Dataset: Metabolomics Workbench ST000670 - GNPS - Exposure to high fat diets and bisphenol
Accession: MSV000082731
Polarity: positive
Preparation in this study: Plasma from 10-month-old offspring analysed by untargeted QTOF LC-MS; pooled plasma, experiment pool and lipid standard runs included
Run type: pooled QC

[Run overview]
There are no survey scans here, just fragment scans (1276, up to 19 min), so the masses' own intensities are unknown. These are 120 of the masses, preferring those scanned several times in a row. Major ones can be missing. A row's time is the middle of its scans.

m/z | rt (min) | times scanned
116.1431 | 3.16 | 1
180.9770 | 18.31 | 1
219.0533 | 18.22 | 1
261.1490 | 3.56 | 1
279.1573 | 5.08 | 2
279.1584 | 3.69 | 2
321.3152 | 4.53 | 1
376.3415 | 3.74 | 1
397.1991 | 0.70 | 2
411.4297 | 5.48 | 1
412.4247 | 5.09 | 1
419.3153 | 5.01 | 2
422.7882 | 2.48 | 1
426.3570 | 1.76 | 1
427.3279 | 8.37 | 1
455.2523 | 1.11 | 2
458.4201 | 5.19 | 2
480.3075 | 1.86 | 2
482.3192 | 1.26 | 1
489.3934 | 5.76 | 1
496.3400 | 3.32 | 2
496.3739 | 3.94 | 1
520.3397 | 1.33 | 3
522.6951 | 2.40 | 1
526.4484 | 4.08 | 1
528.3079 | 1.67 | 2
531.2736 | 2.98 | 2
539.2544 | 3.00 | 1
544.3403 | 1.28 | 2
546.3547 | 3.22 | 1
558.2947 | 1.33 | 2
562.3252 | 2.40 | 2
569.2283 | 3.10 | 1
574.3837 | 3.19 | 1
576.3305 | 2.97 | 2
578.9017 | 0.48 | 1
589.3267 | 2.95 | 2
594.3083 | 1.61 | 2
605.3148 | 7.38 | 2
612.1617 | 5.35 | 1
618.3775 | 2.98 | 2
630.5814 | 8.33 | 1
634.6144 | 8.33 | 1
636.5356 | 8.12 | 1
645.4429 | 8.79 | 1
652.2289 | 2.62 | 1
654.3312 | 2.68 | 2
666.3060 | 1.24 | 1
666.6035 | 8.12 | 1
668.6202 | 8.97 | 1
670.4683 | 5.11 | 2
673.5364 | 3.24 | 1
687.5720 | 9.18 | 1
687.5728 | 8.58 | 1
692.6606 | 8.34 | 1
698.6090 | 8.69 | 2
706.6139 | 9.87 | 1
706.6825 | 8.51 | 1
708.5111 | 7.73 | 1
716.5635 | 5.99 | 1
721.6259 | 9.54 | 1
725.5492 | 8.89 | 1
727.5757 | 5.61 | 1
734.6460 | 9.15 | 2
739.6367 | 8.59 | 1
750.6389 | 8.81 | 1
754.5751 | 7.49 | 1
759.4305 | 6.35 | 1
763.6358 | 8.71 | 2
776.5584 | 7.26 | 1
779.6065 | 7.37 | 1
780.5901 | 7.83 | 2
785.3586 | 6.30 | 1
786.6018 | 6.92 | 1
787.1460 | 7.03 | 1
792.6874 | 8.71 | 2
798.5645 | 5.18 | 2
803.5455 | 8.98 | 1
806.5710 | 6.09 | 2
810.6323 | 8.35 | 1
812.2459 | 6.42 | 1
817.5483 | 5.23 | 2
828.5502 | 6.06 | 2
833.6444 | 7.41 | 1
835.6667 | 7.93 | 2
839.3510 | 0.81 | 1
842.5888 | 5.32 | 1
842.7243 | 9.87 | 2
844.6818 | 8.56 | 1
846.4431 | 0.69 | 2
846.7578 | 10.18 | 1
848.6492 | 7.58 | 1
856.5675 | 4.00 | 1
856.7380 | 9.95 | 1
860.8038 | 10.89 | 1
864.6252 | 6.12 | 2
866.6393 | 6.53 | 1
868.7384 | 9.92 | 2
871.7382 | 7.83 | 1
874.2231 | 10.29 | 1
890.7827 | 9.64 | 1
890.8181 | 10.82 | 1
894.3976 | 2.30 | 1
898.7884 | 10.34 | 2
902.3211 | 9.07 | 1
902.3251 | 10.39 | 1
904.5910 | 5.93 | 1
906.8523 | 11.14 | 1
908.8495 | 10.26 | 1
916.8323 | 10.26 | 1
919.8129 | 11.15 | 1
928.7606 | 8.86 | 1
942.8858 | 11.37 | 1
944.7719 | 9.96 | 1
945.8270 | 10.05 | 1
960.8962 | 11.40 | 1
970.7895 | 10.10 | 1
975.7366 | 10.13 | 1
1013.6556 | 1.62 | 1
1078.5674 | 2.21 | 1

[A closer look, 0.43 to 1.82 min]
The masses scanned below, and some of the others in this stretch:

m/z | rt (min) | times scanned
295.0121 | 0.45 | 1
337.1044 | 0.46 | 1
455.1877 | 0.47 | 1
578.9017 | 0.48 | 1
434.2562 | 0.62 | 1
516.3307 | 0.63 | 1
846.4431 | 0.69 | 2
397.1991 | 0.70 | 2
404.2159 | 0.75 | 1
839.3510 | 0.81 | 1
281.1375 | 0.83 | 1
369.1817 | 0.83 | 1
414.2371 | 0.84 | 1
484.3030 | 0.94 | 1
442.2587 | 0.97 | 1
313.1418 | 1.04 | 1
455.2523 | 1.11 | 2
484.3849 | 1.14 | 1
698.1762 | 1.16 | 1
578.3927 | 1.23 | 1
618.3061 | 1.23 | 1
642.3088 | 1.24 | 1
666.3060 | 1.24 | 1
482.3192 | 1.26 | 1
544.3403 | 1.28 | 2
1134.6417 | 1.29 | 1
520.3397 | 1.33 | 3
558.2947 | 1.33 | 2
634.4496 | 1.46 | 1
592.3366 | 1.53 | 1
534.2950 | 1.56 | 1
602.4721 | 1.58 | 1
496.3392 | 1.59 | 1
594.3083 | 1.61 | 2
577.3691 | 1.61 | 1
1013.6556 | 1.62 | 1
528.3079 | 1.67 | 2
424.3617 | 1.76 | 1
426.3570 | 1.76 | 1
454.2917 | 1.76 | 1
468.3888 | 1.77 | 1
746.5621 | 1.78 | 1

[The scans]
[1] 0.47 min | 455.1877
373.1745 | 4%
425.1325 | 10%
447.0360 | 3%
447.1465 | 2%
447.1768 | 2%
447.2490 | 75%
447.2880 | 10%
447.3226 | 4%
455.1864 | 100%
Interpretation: Tentative composition C20H32NaO10+. This ion alone may not settle the call.

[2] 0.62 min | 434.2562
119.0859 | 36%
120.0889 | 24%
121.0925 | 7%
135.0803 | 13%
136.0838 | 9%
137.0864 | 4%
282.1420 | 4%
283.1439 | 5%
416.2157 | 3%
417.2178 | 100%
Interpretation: Small ions: 119.0859 C9H11+. Formula: undetermined. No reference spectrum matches.

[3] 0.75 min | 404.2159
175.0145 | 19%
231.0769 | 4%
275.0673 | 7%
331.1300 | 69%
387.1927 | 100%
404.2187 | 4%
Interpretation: Formula candidates: C21H30N3O5+ 0.37. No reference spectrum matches.

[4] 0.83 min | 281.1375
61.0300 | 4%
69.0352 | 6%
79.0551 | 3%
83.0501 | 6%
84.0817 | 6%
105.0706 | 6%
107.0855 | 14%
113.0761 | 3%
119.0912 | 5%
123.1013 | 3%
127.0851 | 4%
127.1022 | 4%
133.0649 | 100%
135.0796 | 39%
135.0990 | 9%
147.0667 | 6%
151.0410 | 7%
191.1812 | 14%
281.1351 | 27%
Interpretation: Composition C15H21O5+; not identified further. A better scan would help confirm this. (p = 0.94).
Fragment ions:
  83.0501 C5H7O+
  105.0706 C8H9+
  107.0855 C8H11+
  133.0649 C9H9O+
  135.0796 C9H11O+

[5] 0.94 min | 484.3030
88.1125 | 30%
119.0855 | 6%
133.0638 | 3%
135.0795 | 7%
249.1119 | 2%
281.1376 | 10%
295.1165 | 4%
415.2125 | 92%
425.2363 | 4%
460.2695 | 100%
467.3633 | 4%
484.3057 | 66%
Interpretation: Small ions: 119.0855 C9H11+, 88.1125 C5H14N+. Formula: undetermined. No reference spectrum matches.

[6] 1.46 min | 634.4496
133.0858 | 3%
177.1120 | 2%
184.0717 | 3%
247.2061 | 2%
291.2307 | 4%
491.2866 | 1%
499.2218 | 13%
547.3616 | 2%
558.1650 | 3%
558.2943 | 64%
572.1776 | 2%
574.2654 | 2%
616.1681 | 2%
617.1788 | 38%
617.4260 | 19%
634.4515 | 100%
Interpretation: Tentative composition C33H64NO10+. A better scan would help confirm this.

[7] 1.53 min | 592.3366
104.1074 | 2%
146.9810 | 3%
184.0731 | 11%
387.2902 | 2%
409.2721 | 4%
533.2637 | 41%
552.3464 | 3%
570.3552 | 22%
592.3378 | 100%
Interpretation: A weak lead: LPC 22:5, C30H52NO7P, [M+Na]+. (p = 0.66).
Fragment ions:
  104.1074 C5H14NO+
  146.9810 C2H5NaO4P+
  533.2637 C27H43NaO7P+
  592.3378 C30H52NNaO7P+ (precursor)

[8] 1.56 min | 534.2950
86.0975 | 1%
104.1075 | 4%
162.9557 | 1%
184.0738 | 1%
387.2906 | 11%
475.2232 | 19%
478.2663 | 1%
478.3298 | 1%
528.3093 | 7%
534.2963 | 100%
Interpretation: Neutral losses: C3H9N to 475.2232. Small ions: 104.1075 C5H14NO+. Formula: undetermined. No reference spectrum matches.

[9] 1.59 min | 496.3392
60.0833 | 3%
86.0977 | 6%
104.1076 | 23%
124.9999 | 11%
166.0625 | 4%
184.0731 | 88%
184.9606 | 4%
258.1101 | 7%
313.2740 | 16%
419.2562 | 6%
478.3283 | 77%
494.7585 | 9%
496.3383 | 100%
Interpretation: Fragments are those of a lysophosphatidylcholine. Mass fits LPC 16:0, C24H50NO7P, as [M+H]+.
Fragment ions:
  86.0977 C5H12N+
  104.1076 C5H14NO+
  124.9999 C2H6O4P+
  166.0625 C5H13NO3P+
  184.0731 C5H15NO4P+
  258.1101 C8H21NO6P+
  313.2740 C19H37O3+
  419.2562 C21H40O6P+
  478.3283 C24H49NO6P+
  496.3383 C24H51NO7P+ (precursor)

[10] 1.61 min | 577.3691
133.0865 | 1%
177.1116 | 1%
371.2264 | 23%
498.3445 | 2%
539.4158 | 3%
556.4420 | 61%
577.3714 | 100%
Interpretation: Tentative composition C28H58KO9+. This ion alone may not settle the call.

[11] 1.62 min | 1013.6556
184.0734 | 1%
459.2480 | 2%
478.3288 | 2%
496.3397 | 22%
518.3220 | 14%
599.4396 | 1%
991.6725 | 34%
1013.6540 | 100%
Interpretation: Appears at about the same time as scan 9, and the two masses fit one molecule, C24H50NO7P, as [M+H]+ there and [2M+Na]+ here. That would make the ion C48H100N2NaO14P2+.

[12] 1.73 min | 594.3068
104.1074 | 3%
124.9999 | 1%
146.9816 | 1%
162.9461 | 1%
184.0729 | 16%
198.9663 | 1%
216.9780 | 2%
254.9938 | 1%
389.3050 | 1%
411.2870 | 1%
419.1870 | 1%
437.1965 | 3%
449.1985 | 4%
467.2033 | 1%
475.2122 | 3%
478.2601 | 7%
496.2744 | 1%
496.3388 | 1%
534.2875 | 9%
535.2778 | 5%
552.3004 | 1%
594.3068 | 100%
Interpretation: Neutral losses: C2H4O2 to 534.2875. Small ions: 104.1074 C5H14NO+. Formula: undetermined. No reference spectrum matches.

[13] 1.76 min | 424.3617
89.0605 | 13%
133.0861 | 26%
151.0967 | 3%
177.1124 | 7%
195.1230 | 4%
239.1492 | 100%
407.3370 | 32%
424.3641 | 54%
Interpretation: Likely Laureth-5, CCCCCCCCCCCCOCCOCCOCCOCCOCCO or a close isomer (C22H46O6, [M+NH4]+). (p = 0.78). Class: Organooxygen compounds.
Fragment ions:
  239.1492 C10H23O6+
  407.3370 C22H47O6+
  424.3641 C22H50NO6+ (precursor)

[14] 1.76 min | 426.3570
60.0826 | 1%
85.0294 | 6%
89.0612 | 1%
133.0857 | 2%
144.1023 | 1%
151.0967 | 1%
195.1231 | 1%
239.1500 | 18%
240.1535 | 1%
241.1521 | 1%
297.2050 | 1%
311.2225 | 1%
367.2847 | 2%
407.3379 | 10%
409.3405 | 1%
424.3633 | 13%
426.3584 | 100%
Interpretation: Tentative composition C25H48NO4+. (p = 0.70). Class: Fatty Acyls.
Fragment ions:
  85.0294 C4H5O2+
  239.1500 C13H21NO3+•
  311.2225 C18H31O4+
  367.2847 C22H39O4+
  407.3379 C25H45NO3+•
  426.3584 C25H48NO4+ (precursor)

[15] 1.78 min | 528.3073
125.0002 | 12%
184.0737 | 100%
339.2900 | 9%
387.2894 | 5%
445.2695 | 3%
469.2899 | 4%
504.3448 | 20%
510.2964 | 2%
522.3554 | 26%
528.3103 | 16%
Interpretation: A weak lead: LPE 22:5, C27H46NO7P, [M+H]+. (p = 0.53).
Fragment ions:
  125.0002 C2H6O4P+
  184.0737 C5H15NO4P+
  339.2900 C21H39O3+
  387.2894 C25H39O3+
  528.3103 C27H47NO7P+ (precursor)

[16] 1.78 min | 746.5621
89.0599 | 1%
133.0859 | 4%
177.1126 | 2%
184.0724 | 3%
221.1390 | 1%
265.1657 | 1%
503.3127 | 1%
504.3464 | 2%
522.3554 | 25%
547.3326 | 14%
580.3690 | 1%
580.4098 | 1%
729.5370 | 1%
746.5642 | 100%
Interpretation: Tentative composition C37H80NO13+. This spectrum alone may not be enough to confirm it.

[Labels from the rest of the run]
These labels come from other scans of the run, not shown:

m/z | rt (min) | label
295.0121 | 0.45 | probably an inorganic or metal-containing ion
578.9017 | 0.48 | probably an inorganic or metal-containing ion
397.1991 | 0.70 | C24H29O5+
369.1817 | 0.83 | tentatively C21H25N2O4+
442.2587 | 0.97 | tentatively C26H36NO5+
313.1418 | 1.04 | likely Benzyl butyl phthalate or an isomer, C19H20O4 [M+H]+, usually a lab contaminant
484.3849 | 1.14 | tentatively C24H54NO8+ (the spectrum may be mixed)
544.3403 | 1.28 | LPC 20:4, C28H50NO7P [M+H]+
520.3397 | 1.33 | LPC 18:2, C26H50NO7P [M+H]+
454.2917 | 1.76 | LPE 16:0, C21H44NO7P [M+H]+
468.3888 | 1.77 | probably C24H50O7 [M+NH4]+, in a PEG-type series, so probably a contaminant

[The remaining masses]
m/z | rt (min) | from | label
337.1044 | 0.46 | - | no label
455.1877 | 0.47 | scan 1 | tentatively C20H32NaO10+
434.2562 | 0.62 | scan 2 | no label
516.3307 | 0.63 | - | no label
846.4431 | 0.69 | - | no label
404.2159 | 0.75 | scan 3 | no label
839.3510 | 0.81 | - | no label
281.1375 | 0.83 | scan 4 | probably C15H21O5+
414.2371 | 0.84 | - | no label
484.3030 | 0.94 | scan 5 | no label
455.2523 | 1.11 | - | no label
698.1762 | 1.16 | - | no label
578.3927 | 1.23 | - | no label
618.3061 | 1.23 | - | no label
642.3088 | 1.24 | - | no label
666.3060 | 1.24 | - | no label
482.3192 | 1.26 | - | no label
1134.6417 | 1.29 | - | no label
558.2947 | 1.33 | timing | probably [M+K]+ of the molecule that gives 520.3397 (LPC 18:2)
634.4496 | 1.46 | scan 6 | tentatively C33H64NO10+
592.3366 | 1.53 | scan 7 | tentatively LPC 22:5, C30H52NO7P [M+Na]+
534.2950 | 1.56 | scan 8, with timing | probably [M+K]+ of the molecule that gives 496.3392 (LPC 16:0)
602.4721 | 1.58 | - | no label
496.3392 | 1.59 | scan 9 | LPC 16:0, C24H50NO7P [M+H]+
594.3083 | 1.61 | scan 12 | no label
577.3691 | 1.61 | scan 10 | tentatively C28H58KO9+
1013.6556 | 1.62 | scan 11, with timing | probably [2M+Na]+ of the molecule that gives 496.3392 (LPC 16:0)
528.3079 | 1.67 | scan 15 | tentatively LPE 22:5, C27H46NO7P [M+H]+
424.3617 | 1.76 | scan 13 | likely Laureth-5 or an isomer, C22H46O6 [M+NH4]+, usually a lab contaminant
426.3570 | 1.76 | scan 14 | tentatively C25H48NO4+
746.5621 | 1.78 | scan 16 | tentatively C37H80NO13+

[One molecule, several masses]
- At 1.33 min, 2 masses probably come from one molecule, LPC 18:2 (C26H50NO7P): 520.3397 [M+H]+ and 558.2947 [M+K]+.
- At 1.59 min, 3 masses probably come from one molecule, LPC 16:0 (C24H50NO7P): 496.3392 [M+H]+, 534.2950 [M+K]+ and 1013.6556 [2M+Na]+.